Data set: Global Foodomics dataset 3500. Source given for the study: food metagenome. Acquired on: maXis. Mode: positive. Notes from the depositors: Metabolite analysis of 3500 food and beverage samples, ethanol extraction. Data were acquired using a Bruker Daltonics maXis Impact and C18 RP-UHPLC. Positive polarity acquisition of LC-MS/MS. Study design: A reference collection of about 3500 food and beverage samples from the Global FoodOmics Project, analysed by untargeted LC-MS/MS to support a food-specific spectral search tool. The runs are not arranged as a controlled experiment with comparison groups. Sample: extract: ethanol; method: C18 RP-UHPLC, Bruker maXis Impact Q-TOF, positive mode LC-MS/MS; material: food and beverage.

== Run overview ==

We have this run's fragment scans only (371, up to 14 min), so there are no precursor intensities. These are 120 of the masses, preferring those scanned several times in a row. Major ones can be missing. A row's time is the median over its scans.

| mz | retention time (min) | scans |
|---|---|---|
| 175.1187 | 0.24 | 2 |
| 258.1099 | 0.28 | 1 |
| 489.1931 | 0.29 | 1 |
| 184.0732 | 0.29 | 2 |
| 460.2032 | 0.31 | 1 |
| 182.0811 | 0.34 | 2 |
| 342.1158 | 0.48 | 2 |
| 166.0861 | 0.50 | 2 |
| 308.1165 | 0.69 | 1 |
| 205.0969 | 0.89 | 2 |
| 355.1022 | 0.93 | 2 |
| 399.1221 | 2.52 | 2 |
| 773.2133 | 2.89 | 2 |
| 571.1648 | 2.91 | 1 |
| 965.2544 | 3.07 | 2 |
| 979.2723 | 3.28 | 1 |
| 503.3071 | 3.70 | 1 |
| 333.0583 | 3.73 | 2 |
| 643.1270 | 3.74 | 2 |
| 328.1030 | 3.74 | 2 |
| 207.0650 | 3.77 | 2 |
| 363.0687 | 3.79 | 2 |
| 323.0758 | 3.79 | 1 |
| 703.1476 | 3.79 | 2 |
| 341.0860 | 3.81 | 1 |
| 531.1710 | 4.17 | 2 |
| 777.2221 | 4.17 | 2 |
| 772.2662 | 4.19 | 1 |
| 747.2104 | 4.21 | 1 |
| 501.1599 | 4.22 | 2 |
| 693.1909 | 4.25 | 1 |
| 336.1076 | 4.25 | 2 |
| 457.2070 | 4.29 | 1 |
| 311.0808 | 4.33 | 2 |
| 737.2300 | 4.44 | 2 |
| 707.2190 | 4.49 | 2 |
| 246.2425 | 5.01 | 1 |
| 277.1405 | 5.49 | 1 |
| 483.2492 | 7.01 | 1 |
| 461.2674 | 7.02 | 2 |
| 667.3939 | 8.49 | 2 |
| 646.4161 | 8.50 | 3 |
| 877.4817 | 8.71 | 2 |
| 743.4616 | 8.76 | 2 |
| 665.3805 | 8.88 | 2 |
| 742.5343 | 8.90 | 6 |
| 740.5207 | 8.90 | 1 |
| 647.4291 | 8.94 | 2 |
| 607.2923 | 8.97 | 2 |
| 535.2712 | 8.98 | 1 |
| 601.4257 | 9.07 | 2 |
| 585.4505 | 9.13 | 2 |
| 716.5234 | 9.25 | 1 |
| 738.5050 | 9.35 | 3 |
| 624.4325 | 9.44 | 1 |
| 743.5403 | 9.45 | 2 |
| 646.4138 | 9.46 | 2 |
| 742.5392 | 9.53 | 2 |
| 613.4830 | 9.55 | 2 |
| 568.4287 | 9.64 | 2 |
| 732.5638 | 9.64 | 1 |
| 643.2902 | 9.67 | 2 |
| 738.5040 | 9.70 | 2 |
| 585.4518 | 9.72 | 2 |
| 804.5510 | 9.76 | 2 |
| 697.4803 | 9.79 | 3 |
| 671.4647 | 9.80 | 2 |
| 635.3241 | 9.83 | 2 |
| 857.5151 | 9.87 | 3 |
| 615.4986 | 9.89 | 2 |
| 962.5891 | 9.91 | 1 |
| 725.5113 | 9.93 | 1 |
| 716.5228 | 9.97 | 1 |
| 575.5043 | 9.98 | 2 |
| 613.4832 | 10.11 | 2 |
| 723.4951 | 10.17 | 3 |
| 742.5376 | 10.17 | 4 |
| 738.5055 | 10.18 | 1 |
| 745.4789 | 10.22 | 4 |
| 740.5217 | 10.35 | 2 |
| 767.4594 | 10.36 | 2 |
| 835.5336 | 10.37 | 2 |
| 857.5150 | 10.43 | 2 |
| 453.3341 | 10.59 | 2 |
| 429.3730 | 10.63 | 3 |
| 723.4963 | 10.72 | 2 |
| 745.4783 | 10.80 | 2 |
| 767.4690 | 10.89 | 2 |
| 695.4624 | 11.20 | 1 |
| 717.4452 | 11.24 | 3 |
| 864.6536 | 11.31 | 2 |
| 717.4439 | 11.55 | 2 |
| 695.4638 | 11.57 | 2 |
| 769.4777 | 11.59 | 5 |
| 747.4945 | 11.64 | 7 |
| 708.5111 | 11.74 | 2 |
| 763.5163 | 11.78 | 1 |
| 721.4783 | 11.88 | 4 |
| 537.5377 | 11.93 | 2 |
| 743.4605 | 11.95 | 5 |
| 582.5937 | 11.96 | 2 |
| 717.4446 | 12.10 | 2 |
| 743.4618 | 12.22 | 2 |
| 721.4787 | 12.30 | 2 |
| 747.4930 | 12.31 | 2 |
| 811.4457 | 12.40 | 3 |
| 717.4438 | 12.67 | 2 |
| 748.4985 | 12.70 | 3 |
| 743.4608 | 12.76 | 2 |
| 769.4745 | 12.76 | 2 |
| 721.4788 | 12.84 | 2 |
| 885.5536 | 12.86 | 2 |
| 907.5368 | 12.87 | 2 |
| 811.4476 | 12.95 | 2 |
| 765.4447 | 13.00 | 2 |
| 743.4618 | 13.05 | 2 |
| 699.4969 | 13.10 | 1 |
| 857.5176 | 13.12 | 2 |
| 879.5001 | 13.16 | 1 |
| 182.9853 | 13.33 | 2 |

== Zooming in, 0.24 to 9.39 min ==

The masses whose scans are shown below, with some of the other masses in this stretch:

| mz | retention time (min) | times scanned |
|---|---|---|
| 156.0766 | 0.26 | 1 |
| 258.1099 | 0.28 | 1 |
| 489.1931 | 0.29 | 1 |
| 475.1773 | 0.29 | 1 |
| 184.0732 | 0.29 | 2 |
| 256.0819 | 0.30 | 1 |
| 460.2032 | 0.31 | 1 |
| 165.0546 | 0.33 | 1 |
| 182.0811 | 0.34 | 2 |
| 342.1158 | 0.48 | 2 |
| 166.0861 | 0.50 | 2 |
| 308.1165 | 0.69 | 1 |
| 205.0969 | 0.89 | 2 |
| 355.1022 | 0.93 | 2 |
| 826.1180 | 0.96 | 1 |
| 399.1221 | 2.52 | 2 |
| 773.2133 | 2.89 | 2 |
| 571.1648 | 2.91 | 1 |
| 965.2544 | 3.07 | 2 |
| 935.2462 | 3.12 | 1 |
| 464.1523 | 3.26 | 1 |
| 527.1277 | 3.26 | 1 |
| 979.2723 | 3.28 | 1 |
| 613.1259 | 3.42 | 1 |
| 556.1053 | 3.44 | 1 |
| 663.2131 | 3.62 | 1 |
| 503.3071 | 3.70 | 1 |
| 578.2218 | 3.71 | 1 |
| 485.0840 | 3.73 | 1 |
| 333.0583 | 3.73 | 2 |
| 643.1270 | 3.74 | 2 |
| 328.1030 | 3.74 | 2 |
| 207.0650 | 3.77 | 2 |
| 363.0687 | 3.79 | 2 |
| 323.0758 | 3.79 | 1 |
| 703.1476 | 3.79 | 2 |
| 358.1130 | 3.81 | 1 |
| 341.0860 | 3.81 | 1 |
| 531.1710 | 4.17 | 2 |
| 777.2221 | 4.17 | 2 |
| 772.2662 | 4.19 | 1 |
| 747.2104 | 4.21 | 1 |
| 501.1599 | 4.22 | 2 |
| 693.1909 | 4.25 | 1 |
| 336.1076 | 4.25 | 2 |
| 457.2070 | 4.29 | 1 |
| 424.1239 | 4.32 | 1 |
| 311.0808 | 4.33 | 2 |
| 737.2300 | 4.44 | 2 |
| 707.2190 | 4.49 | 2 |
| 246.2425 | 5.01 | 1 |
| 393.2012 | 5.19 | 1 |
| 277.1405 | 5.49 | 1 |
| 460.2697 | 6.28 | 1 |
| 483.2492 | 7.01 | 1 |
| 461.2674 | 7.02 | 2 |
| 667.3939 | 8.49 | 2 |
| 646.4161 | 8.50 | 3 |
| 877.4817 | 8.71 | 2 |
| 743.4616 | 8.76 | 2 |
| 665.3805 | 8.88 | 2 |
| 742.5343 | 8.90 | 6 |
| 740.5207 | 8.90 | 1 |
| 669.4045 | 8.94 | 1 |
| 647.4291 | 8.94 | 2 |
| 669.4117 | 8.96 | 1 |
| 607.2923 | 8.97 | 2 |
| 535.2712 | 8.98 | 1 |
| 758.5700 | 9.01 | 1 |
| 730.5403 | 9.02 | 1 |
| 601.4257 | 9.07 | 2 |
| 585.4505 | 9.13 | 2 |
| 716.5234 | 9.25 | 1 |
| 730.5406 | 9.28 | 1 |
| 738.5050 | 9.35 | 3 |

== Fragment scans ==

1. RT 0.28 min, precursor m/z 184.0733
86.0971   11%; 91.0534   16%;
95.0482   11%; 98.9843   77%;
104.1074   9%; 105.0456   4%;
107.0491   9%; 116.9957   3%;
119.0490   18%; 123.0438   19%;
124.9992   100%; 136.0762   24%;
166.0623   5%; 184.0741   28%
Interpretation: Formula C5H15NO4P, ion [M]+. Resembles Phosphocholine (C[N+](C)(C)CCOP(=O)(O)O) but not peak for peak; possibly an isomer. Class: Organonitrogen compounds.
Fragment ions: 86.0971 C5H12N+ loss of H3PO4 | 98.9843 H4O4P+ loss of C5H11N | 104.1074 C5H14NO+ loss of HPO3 | 124.9992 C2H6O4P+ loss of C3H9N | 166.0623 C5H13NO3P+ loss of H2O | 184.0741 C5H15NO4P+ precursor

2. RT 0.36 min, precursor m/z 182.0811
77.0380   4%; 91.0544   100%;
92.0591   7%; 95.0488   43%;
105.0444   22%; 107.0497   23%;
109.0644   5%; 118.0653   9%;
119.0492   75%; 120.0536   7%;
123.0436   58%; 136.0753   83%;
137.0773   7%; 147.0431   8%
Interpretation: Level 2: Tyrosine | C9H11NO3 | [M+H]+ | NC(Cc1ccc(O)cc1)C(=O)O. Compound class: Organic acids and derivatives / Carboxylic acids and derivatives.
Fragment ions: 77.0380 C6H5+ phenyl | 91.0544 C7H7+ benzyl/tropylium | 95.0488 C6H7O+ (piece *c1ccc(O)cc1) | 107.0497 C7H7O+ hydroxybenzyl | 109.0644 C7H9O+ (piece *Cc1ccc(O)cc1) | 118.0653 C8H8N+ loss of CH2O2 + H2O | 119.0492 C8H7O+ loss of CH5NO2 | 123.0436 C7H7O2+ loss of C2H5NO | 136.0753 C8H10NO+ tyrosine immonium | 147.0431 C9H7O2+ loss of H2O + NH3

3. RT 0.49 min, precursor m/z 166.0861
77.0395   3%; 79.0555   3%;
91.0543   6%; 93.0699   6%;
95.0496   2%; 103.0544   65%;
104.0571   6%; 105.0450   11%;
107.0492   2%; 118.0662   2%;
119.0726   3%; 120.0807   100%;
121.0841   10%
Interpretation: Level 2: Phenylalanine | C9H11NO2 | [M+H]+ | NC(Cc1ccccc1)C(=O)O Isomers are not excluded. Class: Carboxylic acids and derivatives.
Fragment ions: 91.0543 C7H7+ benzyl/tropylium | 93.0699 C7H9+ (piece *Cc1ccccc1) | 95.0496 C6H7O+ loss of C3H5NO | 103.0544 C8H7+ loss of CH5NO2 | 120.0807 C8H10N+ phenylalanine immonium

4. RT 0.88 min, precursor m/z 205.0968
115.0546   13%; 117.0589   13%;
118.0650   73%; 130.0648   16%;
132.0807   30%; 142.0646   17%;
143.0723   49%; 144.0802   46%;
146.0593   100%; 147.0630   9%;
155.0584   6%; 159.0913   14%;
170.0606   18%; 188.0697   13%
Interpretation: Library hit: Tryptophan; C11H12N2O2; [M+H]+; NC(Cc1c[nH]c2ccccc12)C(=O)O. Isomers are not excluded. Belongs to Indoles and derivatives.
Fragment ions: 115.0546 C9H7+ loss of C2H6N2O2 | 118.0650 C8H8N+ (piece *c1c[nH]c2ccccc12) | 130.0648 C9H8N+ indolylmethyl (quinolinium) | 132.0807 C9H10N+ (piece *Cc1c[nH]c2ccccc12) | 142.0646 C10H8N+ loss of CH5NO2 | 143.0723 C10H9N+• | 144.0802 C10H10N+ loss of CH3NO2 | 146.0593 C9H8NO+ loss of C2H5NO | 159.0913 C10H11N2+ tryptophan immonium | 170.0606 C11H8NO+ loss of H2O + NH3 | 188.0697 C11H10NO2+ loss of NH3

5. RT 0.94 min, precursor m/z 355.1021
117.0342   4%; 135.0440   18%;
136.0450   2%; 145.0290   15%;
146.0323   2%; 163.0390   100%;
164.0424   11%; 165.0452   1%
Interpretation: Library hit: Chlorogenic Acid; C16H18O9; [M+H]+; O=C(C=Cc1ccc(O)c(O)c1)OC1CC(O)(C(=O)O)CC(O)C1O. Could also be Cryptochlorogenic acid (O=C(C=Cc1ccc(O)c(O)c1)OC1C(O)CC(O)(C(=O)O)CC1O). Class: Organooxygen compounds.
Fragment ions: 117.0342 C8H5O+ | 135.0440 C8H7O2+ | 145.0290 C9H5O2+ | 163.0390 C9H7O3+

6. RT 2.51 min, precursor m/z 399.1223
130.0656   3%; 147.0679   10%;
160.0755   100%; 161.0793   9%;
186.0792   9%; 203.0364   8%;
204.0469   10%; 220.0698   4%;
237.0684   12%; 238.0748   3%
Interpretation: C17H23N2O7S+; most likely C17H22N2O7S as [M+H]+. No structure assigned. (p = 0.97).
Ranked candidates for C17H22N2O7S [M+H]+: 0.49 COc1cccc2[nH]cc(CC(=NO)SC3OC(CO)C(O)C(O)C3O)c12 | 0.51 not listed
Fragment ions: 147.0679 C9H9NO+• | 160.0755 C10H10NO+ | 204.0469 C11H10NOS+ | 237.0684 C11H13N2O2S+

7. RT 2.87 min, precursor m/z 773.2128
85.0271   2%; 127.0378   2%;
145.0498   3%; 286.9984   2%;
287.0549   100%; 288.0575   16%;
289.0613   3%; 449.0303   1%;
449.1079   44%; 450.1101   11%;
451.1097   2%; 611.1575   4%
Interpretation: The ion is C33H41O21+. (p = 1.00). Likely class: Flavonoids.
Fragment ions: 287.0549 C15H11O6+ | 449.1079 C21H21O11+

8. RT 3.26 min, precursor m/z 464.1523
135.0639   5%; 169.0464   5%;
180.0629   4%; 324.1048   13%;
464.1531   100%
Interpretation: C20H27NNaO10+; most likely C20H27NO10 as [M+Na]+. No structure assigned. Another ion of the same compound would help confirm this. (p = 0.74).
Fragment ions: 169.0464 C6H10NaO4+ | 180.0629 C7H11NNaO3+ | 324.1048 C13H19NNaO7+ | 464.1531 C20H27NNaO10+ precursor

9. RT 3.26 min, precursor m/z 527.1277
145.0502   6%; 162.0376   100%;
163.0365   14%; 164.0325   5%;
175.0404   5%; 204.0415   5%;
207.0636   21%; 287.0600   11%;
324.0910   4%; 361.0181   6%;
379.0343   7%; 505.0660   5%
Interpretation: Best ion formula, uncertain: C23H24N2NaO11+. Another ion of the same compound would help confirm this. (p = 0.58).
Fragment ions: 145.0502 C6H9O4+ | 162.0376 C3H9NNaO5+ | 163.0365 C7H8NaO3+ | 164.0325 C6H7NNaO3+ | 204.0415 C12H7NNaO+ | 207.0636 C9H12NaO4+ | 361.0181 C16H9O10+

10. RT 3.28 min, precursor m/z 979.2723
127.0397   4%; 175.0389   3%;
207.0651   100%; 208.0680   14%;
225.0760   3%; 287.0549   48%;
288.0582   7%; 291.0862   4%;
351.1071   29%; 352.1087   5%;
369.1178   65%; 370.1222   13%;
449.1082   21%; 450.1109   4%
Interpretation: Tentatively COc1cc(C=CC(=O)OC2C(OC3C(Oc4c(-c5ccc(O)cc5)oc5cc(OC6OC(CO)C(O)C(O)C6O)cc(O)c5c4=O)OC(CO)C(O)C3O)OC(CO)C(O)C2O)cc(OC)c1O or a related isomer (C44H50O25, [M+H]+). (p = 0.53). Likely class: Flavonoids.
Ranked candidates for C44H50O25 [M+H]+: 0.11 COc1cc(C=CC(=O)OC2C(OC3C(Oc4c(-c5ccc(O)cc5)oc5cc(OC6OC(CO)C(O)C(O)C6O)cc(O)c5c4=O)OC(CO)C(O)C3O)OC(CO)C(O)C2O)cc(OC)c1O | 0.10 COc1cc(C=CC(=O)OC2C(Oc3c(-c4ccc(O)cc4)oc4cc(OC5OC(CO)C(O)C(O)C5OC5OC(CO)C(O)C(O)C5O)cc(O)c4c3=O)OC(CO)C(O)C2O)cc(OC)c1O | 0.04 COc1cc(C=CC(=O)OCC2OC(OC3C(Oc4c(-c5ccc(O)cc5)oc5cc(OC6OC(CO)C(O)C(O)C6O)cc(O)c5c4=O)OC(CO)C(O)C3O)C(O)C(O)C2O)cc(OC)c1O | 0.75 not listed
Fragment ions: 207.0651 C11H11O4+ | 287.0549 C15H11O6+ | 351.1071 C17H19O8+ | 369.1178 C17H21O9+ | 449.1082 C21H21O11+

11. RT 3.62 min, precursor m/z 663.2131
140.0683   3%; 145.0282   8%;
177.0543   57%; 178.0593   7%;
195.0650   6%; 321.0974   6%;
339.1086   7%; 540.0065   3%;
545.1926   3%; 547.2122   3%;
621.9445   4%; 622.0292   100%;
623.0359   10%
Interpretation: Best ion formula, uncertain: C28H39O18+. Much of the strong signal is not assigned to this ion.

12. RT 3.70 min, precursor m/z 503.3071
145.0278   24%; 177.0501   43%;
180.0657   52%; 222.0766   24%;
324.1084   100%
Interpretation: The ion is C22H47O12+. This scan alone may not settle the call. Much of the strong signal is not assigned to this ion.

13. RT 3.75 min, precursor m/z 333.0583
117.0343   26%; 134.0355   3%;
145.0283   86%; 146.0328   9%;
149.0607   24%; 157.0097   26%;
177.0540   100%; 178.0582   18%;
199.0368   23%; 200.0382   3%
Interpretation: [M+Na]+ of C14H14O8, probably feruloyl malate, COc1cc(C=CC(=O)OC(CC(=O)O)C(=O)O)ccc1O. (p = 0.81). Likely class: Cinnamic acids and derivatives.
Ranked candidates for C14H14O8 [M+Na]+: 0.81 feruloyl malate, COc1cc(C=CC(=O)OC(CC(=O)O)C(=O)O)ccc1O | 0.19 not listed
Fragment ions: 117.0343 C8H5O+ | 145.0283 C9H5O2+ | 157.0097 C4H6NaO5+ | 177.0540 C10H9O3+ feruloyl acylium | 199.0368 C10H8NaO3+

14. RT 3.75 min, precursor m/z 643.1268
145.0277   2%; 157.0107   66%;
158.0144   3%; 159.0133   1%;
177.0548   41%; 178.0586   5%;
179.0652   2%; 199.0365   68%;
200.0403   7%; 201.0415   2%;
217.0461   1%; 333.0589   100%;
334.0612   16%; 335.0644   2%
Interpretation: Appears at about the same time as scan 13, and the two masses fit one molecule, C14H14O8, as [M+Na]+ there and [2M+Na]+ here. That would make the ion C28H28NaO16+.
Fragment ions: 157.0107 C4H6NaO5+ | 177.0548 C10H9O3+ | 199.0365 C10H8NaO3+ | 333.0589 C14H14NaO8+

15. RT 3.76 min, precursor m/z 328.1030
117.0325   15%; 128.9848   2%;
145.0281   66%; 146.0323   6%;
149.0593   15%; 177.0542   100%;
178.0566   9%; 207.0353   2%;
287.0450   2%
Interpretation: Comes out with scan 13, and the two masses fit one molecule, C14H14O8, as [M+Na]+ there and [M+NH4]+ here. C14H14O8, seen as [M+NH4]+. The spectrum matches feruloyl malate, COc1cc(C=CC(=O)OC(CC(=O)O)C(=O)O)ccc1O (MSI level 2). (Phenylpropanoids and polyketides > Cinnamic acids and derivatives).
Fragment ions: 117.0325 C8H5O+ | 145.0281 C9H5O2+ | 149.0593 C9H9O2+ (piece *C=Cc1ccc(O)c(OC)c1) | 177.0542 C10H9O3+ feruloyl acylium

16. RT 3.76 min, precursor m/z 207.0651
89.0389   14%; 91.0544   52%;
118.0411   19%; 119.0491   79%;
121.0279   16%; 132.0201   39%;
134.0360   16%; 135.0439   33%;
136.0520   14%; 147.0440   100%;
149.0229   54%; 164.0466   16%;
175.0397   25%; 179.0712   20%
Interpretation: The ion is C11H11O4+. (p = 1.00). Likely class: Cinnamic acids and derivatives.
Fragment ions: 89.0389 C7H5+ | 91.0544 C7H7+ | 118.0411 C8H6O+• | 119.0491 C8H7O+ loss of C3H4O3 | 121.0279 C7H5O2+ loss of C4H6O2 | 134.0360 C8H6O2+• | 135.0439 C8H7O2+ loss of C3H4O2 | 136.0520 C8H8O2+• | 147.0440 C9H7O2+ loss of C2H4O2 | 149.0229 C8H5O3+ loss of C3H6O | 164.0466 C9H8O3+• | 175.0397 C10H7O3+ loss of CH4O

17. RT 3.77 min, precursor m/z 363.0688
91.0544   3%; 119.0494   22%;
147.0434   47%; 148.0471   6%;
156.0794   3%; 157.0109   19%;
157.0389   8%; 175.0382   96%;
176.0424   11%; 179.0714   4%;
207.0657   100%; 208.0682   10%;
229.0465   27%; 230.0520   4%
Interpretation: [M+Na]+ of C15H16O9, probably Sinapoyl malate, COc1cc(C=CC(=O)OC(CC(=O)O)C(=O)O)cc(OC)c1O. (p = 0.73). Likely class: Cinnamic acids and derivatives.
Ranked candidates for C15H16O9 [M+Na]+: 0.73 Sinapoyl malate, COc1cc(C=CC(=O)OC(CC(=O)O)C(=O)O)cc(OC)c1O | 0.06 COc1cc(C=CC(=O)OC(=O)C(O)CC(=O)O)cc(OC)c1O | 0.21 not listed
Fragment ions: 119.0494 C8H7O+ | 147.0434 C9H7O2+ coumaroyl acylium | 157.0109 C4H6NaO5+ | 175.0382 C10H7O3+ | 207.0657 C11H11O4+ (piece *C(=O)C=Cc1cc(OC)c(O)c(OC)c1) | 229.0465 C11H10NaO4+

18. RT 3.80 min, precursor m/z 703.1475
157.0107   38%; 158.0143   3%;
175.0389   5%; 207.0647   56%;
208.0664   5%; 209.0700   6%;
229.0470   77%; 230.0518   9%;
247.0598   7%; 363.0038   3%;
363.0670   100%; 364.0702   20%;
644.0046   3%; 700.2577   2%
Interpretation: Comes out with scan 17, and the two masses fit one molecule, C15H16O9, as [M+Na]+ there and [2M+Na]+ here. So this ion is probably C30H32NaO18+.
Fragment ions: 157.0107 C4H6NaO5+ | 175.0389 C10H7O3+ | 207.0647 C11H11O4+ | 229.0470 C11H10NaO4+ | 247.0598 C13H11O5+ | 363.0670 C15H16NaO9+

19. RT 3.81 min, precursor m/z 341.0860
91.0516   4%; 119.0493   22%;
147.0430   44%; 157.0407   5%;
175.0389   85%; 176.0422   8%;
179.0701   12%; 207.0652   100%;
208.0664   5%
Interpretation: Comes out with scan 17, and the two masses fit one molecule, C15H16O9, as [M+Na]+ there and [M+H]+ here. [M+H]+ of Sinapoyl malate (C15H16O9); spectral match. COc1cc(C=CC(=O)OC(CC(=O)O)C(=O)O)cc(OC)c1O. Compound class: Phenylpropanoids and polyketides / Cinnamic acids and derivatives.
Fragment ions: 119.0493 C8H7O+ | 175.0389 C10H7O3+ | 179.0701 C10H11O3+ (piece *C=Cc1cc(OC)c(O)c(OC)c1) | 207.0652 C11H11O4+ (piece *C(=O)C=Cc1cc(OC)c(O)c(OC)c1)

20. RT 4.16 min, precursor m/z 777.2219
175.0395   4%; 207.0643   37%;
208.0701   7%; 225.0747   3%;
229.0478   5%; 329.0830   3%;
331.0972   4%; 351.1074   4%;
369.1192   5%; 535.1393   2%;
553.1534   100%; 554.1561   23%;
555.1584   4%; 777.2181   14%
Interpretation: C34H42NaO19+; most likely C34H42O19 as [M+Na]+. No structure assigned. (p = 1.00). Likely class: Cinnamic acids and derivatives.
Ranked candidates for C34H42O19 [M+Na]+: 0.21 1,2-Disinapoylgentiobiose, COc1cc(C=CC(=O)OC2OC(COC3OC(CO)C(O)C(O)C3O)C(O)C(O)C2OC(=O)C=Cc2cc(OC)c(O)c(OC)c2)cc(OC)c1O | 0.07 Sibiricose A4, COc1cc(C=CC(=O)OC2C(CO)OC(OC3(CO)OC(CO)C(O)C3OC(=O)C=Cc3cc(OC)c(O)c(OC)c3)C(O)C2O)cc(OC)c1O | 0.06 COc1cc(C=CC(=O)OCC2OC(OCC3OC(OC(=O)C=Cc4cc(OC)c(O)c(OC)c4)C(O)C(O)C3O)C(O)C(O)C2O)cc(OC)c1O | 0.04 COc1cc(C=CC(=O)OC2OC(COC3OC(CO)C(O)C(O)C3O)C(OC(=O)C=Cc3cc(OC)c(O)c(OC)c3)C(O)C2O)cc(OC)c1O | 0.04 3',6-Disinapoylsucrose, COc1cc(C=CC(=O)OCC2OC(OC3(CO)OC(CO)C(O)C3OC(=O)C=Cc3cc(OC)c(O)c(OC)c3)C(O)C(O)C2O)cc(OC)c1O | 0.58 not listed
Fragment ions: 207.0643 C11H11O4+ | 229.0478 C11H10NaO4+ | 331.0972 C21H15O4+ | 369.1192 C17H21O9+ | 777.2181 C34H42NaO19+ precursor

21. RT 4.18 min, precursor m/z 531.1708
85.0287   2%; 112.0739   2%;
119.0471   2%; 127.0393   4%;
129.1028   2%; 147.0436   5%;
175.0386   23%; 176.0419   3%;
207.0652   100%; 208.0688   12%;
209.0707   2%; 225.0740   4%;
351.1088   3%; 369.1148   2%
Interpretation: The ion is C23H31O14+. (p = 1.00). Likely class: Cinnamic acids and derivatives.
Fragment ions: 147.0436 C9H7O2+ | 175.0386 C10H7O3+ | 207.0652 C11H11O4+

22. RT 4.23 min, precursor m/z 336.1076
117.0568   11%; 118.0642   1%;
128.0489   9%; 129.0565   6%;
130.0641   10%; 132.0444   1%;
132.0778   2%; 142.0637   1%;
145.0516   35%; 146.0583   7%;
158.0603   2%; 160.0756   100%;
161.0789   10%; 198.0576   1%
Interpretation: Tentatively COn1cc(CC2(O)C(=O)OC3C(O)COC32O)c2ccccc21 or a related isomer (C16H17NO7, [M+H]+). (p = 0.53).
Fragment ions: 117.0568 C8H7N+• | 128.0489 C9H6N+ | 130.0641 C9H8N+ | 145.0516 C9H7NO+• | 160.0756 C10H10NO+

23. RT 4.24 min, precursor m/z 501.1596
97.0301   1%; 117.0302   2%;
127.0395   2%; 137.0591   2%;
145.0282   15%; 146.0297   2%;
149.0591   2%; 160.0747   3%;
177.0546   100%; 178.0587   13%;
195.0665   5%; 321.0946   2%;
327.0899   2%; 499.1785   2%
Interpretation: C22H29O13+; most likely C22H30O14 as [M+H-H2O]+. No structure assigned. (p = 0.88). Likely class: Cinnamic acids and derivatives.
Ranked candidates for C22H30O14 [M+H-H2O]+: 0.08 Sibiricose A5, COc1cc(C=CC(=O)OC2C(O)C(CO)OC2(CO)OC2OC(CO)C(O)C(O)C2O)ccc1O | 0.06 Arillatose B, COc1cc(C=CC(=O)OCC2OC(OC3(CO)OC(CO)C(O)C3O)C(O)C(O)C2O)ccc1O | 0.86 not listed
Fragment ions: 145.0282 C9H5O2+ | 177.0546 C10H9O3+

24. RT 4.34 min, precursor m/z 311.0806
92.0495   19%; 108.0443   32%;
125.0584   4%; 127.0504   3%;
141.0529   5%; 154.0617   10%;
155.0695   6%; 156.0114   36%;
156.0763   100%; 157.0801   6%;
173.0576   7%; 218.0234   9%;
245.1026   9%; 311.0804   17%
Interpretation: [M+H]+ of C12H14N4O4S, probably Sulfadimethoxine, COc1cc(NS(=O)(=O)c2ccc(N)cc2)nc(OC)n1. (p = 0.79). Likely class: Benzene and substituted derivatives.
Ranked candidates for C12H14N4O4S [M+H]+: 0.79 Sulfadimethoxine, COc1cc(NS(=O)(=O)c2ccc(N)cc2)nc(OC)n1 | 0.09 sulphamoprine, COc1cc(OC)nc(NS(=O)(=O)c2ccc(N)cc2)n1 | 0.05 Sulfadoxine, COc1ncnc(NS(=O)(=O)c2ccc(N)cc2)c1OC | 0.07 not listed
Fragment ions: 92.0495 C6H6N+ (piece *c1ccc(N)cc1) | 108.0443 C6H6NO+ | 154.0617 C6H8N3O2+ (piece *Nc1cc(OC)nc(OC)n1) | 155.0695 C8H11O3+ | 156.0114 C6H6NO2S+ (piece *S(=O)(=O)c1ccc(N)cc1) | 156.0763 C6H10N3O2+ (piece *Nc1cc(OC)nc(OC)n1) | 218.0234 C6H8N3O4S+ (piece *S(=O)(=O)Nc1cc(OC)nc(OC)n1) | 245.1026 C12H13N4O2+ loss of H2O2S | 311.0804 C12H15N4O4S+ precursor

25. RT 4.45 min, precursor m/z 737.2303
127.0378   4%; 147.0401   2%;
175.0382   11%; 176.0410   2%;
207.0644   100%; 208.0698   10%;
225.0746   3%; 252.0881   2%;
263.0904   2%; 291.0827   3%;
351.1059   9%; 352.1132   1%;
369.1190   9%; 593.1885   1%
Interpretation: C34H41O18+; most likely C34H42O19 as [M+H-H2O]+. No structure assigned. (p = 0.95). Likely class: Cinnamic acids and derivatives.
Ranked candidates for C34H42O19 [M+H-H2O]+: 0.06 1,2-Disinapoylgentiobiose, COc1cc(C=CC(=O)OC2OC(COC3OC(CO)C(O)C(O)C3O)C(O)C(O)C2OC(=O)C=Cc2cc(OC)c(O)c(OC)c2)cc(OC)c1O | 0.06 3',6-Disinapoylsucrose, COc1cc(C=CC(=O)OCC2OC(OC3(CO)OC(CO)C(O)C3OC(=O)C=Cc3cc(OC)c(O)c(OC)c3)C(O)C(O)C2O)cc(OC)c1O | 0.03 COc1cc(C=CC(=O)OCC2OC(CO)(OC3OC(CO)C(O)C(OC(=O)C=Cc4cc(OC)c(O)c(OC)c4)C3O)C(O)C2O)cc(OC)c1O | 0.85 not listed
Fragment ions: 175.0382 C10H7O3+ | 207.0644 C11H11O4+ | 351.1059 C17H19O8+ | 369.1190 C17H21O9+

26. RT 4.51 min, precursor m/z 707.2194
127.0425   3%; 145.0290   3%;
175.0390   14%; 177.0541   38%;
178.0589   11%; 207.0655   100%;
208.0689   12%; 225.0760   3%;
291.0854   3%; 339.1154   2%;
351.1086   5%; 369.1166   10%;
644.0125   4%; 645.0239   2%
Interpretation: The ion is C33H39O17+. (p = 0.96). Likely class: Cinnamic acids and derivatives.
Ranked candidates for C33H40O18 [M+H-H2O]+: 0.06 2-Feruloyl-1-sinapoylgentiobiose, COc1cc(C=CC(=O)OC2C(OC(=O)C=Cc3cc(OC)c(O)c(OC)c3)OC(COC3OC(CO)C(O)C(O)C3O)C(O)C2O)ccc1O | 0.04 Arillanin A, COc1cc(C=CC(=O)OC2C(O)C(CO)OC2(CO)OC2OC(COC(=O)C=Cc3cc(OC)c(O)c(OC)c3)C(O)C(O)C2O)ccc1O | 0.03 COc1cc(C=CC(=O)OC2C(O)C(CO)OC(OC3(CO)OC(COC(=O)C=Cc4cc(OC)c(O)c(OC)c4)C(O)C3O)C2O)ccc1O | 0.87 not listed
Fragment ions: 175.0390 C10H7O3+ | 177.0541 C10H9O3+ | 207.0655 C11H11O4+ | 351.1086 C17H19O8+ | 369.1166 C17H21O9+

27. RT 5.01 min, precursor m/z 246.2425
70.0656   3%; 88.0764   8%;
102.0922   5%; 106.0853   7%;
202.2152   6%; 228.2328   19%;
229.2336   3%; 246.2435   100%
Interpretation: The ion is C14H32NO2+. This scan alone may not settle the call. (p = 0.96).
Ranked candidates: 0.16 Myristic acid, CCCCCCCCCCCCCC(=O)O as [M+NH4]+ | 0.04 2-[decyl(2-hydroxyethyl)amino]ethanol, CCCCCCCCCCN(CCO)CCO as [M+H]+ | 0.80 not listed
Fragment ions: 70.0656 C4H8N+ | 88.0764 C4H10NO+ | 102.0922 C5H12NO+ | 106.0853 C4H12NO2+ | 228.2328 C14H30NO+ loss of H2O | 246.2435 C14H32NO2+ precursor

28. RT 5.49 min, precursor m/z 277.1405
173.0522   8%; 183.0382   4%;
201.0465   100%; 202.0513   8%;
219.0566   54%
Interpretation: The ion is C14H22NaO4+. Another ion of the same compound would help confirm this. Much of the strong signal is not assigned to this ion.

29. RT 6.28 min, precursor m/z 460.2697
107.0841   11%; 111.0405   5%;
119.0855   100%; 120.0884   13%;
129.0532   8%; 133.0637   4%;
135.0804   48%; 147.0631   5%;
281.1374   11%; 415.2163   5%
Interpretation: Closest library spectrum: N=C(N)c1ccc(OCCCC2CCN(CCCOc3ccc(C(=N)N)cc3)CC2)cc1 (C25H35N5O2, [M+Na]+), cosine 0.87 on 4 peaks; too weak to name it. No formula scored well. Small ions: 135.0804 C9H11O+, 119.0855 C9H11+.

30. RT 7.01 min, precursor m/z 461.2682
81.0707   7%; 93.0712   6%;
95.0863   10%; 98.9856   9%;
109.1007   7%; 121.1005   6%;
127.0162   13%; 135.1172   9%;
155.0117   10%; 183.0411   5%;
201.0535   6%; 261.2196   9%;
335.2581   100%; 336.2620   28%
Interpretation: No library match. No formula scored well. Small ions: 135.1172 C10H15+, 121.1005 C9H13+, 109.1007 C8H13+.

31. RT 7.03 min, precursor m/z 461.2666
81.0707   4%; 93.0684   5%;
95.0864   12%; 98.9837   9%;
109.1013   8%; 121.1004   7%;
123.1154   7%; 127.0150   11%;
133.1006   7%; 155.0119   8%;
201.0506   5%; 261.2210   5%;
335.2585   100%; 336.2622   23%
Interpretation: C23H42O7P+; most likely C23H41O7P as [M+H]+. No structure assigned. (p = 1.00). Likely class: Glycerophospholipids.
Ranked candidates for C23H41O7P [M+H]+: 0.44 CCC=CCC=CCC=CCCCCCCCC(=O)OCC(O)COP(=O)(O)OCC | 0.04 CCC=CCC=CCC=CCCCCCCCC(=O)OC(CO)COP(=O)(O)OCC (in silico) | 0.52 not listed
Fragment ions: 81.0707 C6H9+ | 95.0864 C7H11+ | 98.9837 H4O4P+ | 109.1013 C8H13+ | 121.1004 C9H13+ | 127.0150 C2H8O4P+ | 133.1006 C10H13+ | 261.2210 C18H29O+ | 335.2585 C21H35O3+

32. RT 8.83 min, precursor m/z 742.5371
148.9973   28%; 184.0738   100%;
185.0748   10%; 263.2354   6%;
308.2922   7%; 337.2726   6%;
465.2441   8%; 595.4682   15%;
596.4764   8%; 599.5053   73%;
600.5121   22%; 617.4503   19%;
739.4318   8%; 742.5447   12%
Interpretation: The ion is C41H77NO8P+. (p = 0.97). Likely class: Glycerophospholipids.
Fragment ions: 184.0738 C5H15NO4P+ | 337.2726 C21H37O3+ | 595.4682 C32H68O7P+ | 599.5053 C39H67O4+ | 600.5121 C35H71NO4P+ | 742.5447 C41H77NO8P+ precursor

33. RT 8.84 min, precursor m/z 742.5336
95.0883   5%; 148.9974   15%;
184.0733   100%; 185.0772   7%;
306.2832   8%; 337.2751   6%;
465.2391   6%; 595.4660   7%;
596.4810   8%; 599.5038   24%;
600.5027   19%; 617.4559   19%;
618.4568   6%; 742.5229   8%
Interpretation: Best ion formula, uncertain: C41H77NO8P+.
Fragment ions: 184.0733 C5H15NO4P+ | 596.4810 C35H67NO4P+ | 599.5038 C39H67O4+ | 617.4559 C34H66O7P+

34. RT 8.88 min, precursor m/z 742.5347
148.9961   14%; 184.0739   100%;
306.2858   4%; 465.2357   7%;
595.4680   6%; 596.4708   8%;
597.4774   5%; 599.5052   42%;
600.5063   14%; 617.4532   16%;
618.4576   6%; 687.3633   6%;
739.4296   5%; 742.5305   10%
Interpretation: The ion is C41H77NO8P+. (p = 0.97). Likely class: Glycerophospholipids.
Fragment ions: 184.0739 C5H15NO4P+ | 595.4680 C32H68O7P+ | 599.5052 C39H67O4+ | 617.4532 C34H66O7P+ | 742.5305 C41H77NO8P+ precursor

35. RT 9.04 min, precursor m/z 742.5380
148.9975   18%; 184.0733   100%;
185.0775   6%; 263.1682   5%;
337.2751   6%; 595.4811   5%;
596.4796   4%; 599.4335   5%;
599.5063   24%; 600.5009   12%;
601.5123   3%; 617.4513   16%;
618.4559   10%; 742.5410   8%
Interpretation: The ion is C41H77NO8P+. (p = 0.97). Likely class: Glycerophospholipids.
Fragment ions: 184.0733 C5H15NO4P+ | 600.5009 C38H66NO4+ | 617.4513 C34H66O7P+ | 742.5410 C41H77NO8P+ precursor

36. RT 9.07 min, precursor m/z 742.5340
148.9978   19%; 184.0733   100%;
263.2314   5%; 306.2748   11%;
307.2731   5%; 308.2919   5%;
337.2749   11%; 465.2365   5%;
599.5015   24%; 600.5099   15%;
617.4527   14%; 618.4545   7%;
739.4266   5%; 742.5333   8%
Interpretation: The ion is C41H77NO8P+. (p = 0.97). Likely class: Glycerophospholipids.
Fragment ions: 184.0733 C5H15NO4P+ | 337.2749 C21H37O3+ | 599.5015 C39H67O4+ | 600.5099 C35H71NO4P+ | 617.4527 C34H66O7P+ | 742.5333 C41H77NO8P+ precursor

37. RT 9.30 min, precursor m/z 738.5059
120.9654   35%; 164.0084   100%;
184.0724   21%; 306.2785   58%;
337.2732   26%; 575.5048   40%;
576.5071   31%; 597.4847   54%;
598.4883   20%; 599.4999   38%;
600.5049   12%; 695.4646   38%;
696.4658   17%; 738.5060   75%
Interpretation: The ion is C39H74NNaO8P+. (p = 0.98). Likely class: Glycerophospholipids.
Fragment ions: 164.0084 C2H8NNaO4P+ | 306.2785 C20H36NO+ | 337.2732 C21H37O3+ | 575.5048 C37H67O4+ | 597.4847 C37H66NaO4+ | 599.4999 C37H68NaO4+ | 695.4646 C37H69NaO8P+ loss of C2H5N | 738.5060 C39H74NNaO8P+ precursor

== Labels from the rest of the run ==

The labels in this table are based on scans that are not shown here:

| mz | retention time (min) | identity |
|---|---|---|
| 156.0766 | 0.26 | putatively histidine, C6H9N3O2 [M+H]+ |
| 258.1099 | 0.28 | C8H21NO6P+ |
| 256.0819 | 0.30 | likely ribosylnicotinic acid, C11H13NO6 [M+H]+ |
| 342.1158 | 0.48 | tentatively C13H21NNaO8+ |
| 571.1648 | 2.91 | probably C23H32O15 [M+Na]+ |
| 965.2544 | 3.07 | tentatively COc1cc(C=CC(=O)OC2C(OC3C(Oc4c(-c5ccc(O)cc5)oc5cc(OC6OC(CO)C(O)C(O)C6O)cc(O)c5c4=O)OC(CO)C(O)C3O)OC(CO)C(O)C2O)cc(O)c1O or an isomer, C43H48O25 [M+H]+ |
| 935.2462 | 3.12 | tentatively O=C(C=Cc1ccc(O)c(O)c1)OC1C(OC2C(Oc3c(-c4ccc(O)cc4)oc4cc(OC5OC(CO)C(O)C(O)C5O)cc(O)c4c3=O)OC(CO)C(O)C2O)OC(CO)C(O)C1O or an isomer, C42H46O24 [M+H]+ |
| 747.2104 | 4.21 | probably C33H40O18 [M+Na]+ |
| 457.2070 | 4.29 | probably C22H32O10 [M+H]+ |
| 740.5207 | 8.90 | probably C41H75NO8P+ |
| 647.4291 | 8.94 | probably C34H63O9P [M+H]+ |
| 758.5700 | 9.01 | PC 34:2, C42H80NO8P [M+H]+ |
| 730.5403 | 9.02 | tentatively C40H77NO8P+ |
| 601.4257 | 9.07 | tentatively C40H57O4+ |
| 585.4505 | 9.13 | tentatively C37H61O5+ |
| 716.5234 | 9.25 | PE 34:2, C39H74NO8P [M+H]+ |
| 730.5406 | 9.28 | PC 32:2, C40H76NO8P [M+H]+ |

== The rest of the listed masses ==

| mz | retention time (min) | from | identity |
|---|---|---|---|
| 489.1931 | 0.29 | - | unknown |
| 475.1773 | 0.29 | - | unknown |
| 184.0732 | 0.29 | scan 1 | tentatively Phosphocholine or an isomer, C5H15NO4P [M]+ |
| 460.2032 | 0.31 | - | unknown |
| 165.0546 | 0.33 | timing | probably [M+H-NH3]+ of the molecule that gives 182.0811 (putatively Tyrosine) |
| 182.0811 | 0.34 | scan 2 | putatively Tyrosine, C9H11NO3 [M+H]+ |
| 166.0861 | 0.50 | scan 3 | putatively Phenylalanine, C9H11NO2 [M+H]+ |
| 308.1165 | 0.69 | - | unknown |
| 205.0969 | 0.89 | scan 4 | putatively Tryptophan, C11H12N2O2 [M+H]+ |
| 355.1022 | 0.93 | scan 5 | putatively Chlorogenic Acid or an isomer, C16H18O9 [M+H]+ |
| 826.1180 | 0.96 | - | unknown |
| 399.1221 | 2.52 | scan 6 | probably C17H22N2O7S [M+H]+ |
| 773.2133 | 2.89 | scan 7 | C33H41O21+ |
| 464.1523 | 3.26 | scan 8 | probably C20H27NO10 [M+Na]+ |
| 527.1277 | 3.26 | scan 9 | tentatively C23H24N2NaO11+ |
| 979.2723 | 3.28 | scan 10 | tentatively COc1cc(C=CC(=O)OC2C(OC3C(Oc4c(-c5ccc(O)cc5)oc5cc(OC6OC(CO)C(O)C(O)C6O)cc(O)c5c4=O)OC(CO)C(O)C3O)OC(CO)C(O)C2O)cc(OC)c1O or an isomer, C44H50O25 [M+H]+ |
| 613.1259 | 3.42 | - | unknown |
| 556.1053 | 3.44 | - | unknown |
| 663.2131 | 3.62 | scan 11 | tentatively C28H39O18+ (the spectrum may be mixed) |
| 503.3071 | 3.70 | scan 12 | probably C22H47O12+ (the spectrum may be mixed) |
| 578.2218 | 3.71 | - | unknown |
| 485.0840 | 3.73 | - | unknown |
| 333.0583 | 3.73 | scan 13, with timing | probably [M+Na]+ of the molecule that gives 328.1030 (putatively feruloyl malate) |
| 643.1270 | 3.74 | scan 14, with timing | probably [2M+Na]+ of the molecule that gives 328.1030 (putatively feruloyl malate) |
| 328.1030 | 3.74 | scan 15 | putatively feruloyl malate, C14H14O8 [M+NH4]+ |
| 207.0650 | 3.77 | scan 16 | C11H11O4+ |
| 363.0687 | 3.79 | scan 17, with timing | probably [M+Na]+ of the molecule that gives 341.0860 (putatively Sinapoyl malate) |
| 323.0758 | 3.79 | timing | probably [M+H-H2O]+ of the molecule that gives 341.0860 (putatively Sinapoyl malate) |
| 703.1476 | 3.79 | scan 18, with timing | probably [2M+Na]+ of the molecule that gives 341.0860 (putatively Sinapoyl malate) |
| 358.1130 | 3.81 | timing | probably [M+NH4]+ of the molecule that gives 341.0860 (putatively Sinapoyl malate) |
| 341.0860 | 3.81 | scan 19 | putatively Sinapoyl malate, C15H16O9 [M+H]+ |
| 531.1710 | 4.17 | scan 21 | C23H31O14+ |
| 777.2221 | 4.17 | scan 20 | probably C34H42O19 [M+Na]+ |
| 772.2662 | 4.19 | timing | probably [M+NH4]+ of the molecule that gives 777.2221 (C34H42O19) |
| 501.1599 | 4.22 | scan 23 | probably C22H30O14 [M+H-H2O]+ |
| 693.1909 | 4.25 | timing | probably [2M+Na]+ of the molecule that gives 336.1076 (tentatively COn1cc(CC2(O)C(=O)OC3C(O)COC32O)c2ccccc21 or an isomer) |
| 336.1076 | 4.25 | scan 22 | tentatively COn1cc(CC2(O)C(=O)OC3C(O)COC32O)c2ccccc21 or an isomer, C16H17NO7 [M+H]+ |
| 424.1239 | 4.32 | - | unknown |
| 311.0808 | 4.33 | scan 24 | likely Sulfadimethoxine, C12H14N4O4S [M+H]+, often an added standard |
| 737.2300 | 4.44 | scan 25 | probably C34H42O19 [M+H-H2O]+ |
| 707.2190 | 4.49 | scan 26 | C33H39O17+ |
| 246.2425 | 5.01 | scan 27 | probably C14H32NO2+ |
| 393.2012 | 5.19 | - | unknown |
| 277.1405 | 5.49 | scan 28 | probably C14H22NaO4+ (the spectrum may be mixed) |
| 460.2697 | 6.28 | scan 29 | unknown |
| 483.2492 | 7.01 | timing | probably [M+Na]+ of the molecule that gives 461.2674 (C23H41O7P) |
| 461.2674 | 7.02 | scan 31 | probably C23H41O7P [M+H]+ |
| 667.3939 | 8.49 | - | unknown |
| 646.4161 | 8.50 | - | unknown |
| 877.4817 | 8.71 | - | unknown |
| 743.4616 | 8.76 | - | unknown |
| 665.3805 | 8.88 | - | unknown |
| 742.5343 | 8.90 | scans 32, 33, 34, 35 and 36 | C41H77NO8P+ |
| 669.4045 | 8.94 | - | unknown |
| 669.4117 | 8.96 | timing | probably [M+Na]+ of the molecule that gives 647.4291 (C34H63O9P) |
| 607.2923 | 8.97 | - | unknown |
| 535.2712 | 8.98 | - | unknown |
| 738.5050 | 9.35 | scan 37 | C39H74NNaO8P+ |

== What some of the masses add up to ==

- At 0.34 min, 2 masses probably come from one molecule, putatively Tyrosine (C9H11NO3): 182.0811 [M+H]+ and 165.0546 [M+H-NH3]+.
- At 3.74 min, 3 masses probably come from one molecule, putatively feruloyl malate (C14H14O8): 328.1030 [M+NH4]+, 333.0583 [M+Na]+ and 643.1270 [2M+Na]+.
- At 3.81 min, 5 masses probably come from one molecule, putatively Sinapoyl malate (C15H16O9): 341.0860 [M+H]+, 363.0687 [M+Na]+, 358.1130 [M+NH4]+, 323.0758 [M+H-H2O]+ and 703.1476 [2M+Na]+.
- At 4.17 min, 2 masses probably come from one molecule, C34H42O19: 777.2221 [M+Na]+ and 772.2662 [M+NH4]+.
- At 4.25 min, 2 masses probably come from one molecule, tentatively COn1cc(CC2(O)C(=O)OC3C(O)COC32O)c2ccccc21 or an isomer (C16H17NO7): 336.1076 [M+H]+ and 693.1909 [2M+Na]+.
- At 7.02 min, 2 masses probably come from one molecule, C23H41O7P: 461.2674 [M+H]+ and 483.2492 [M+Na]+.
- At 8.94 min, 2 masses probably come from one molecule, C34H63O9P: 647.4291 [M+H]+ and 669.4117 [M+Na]+.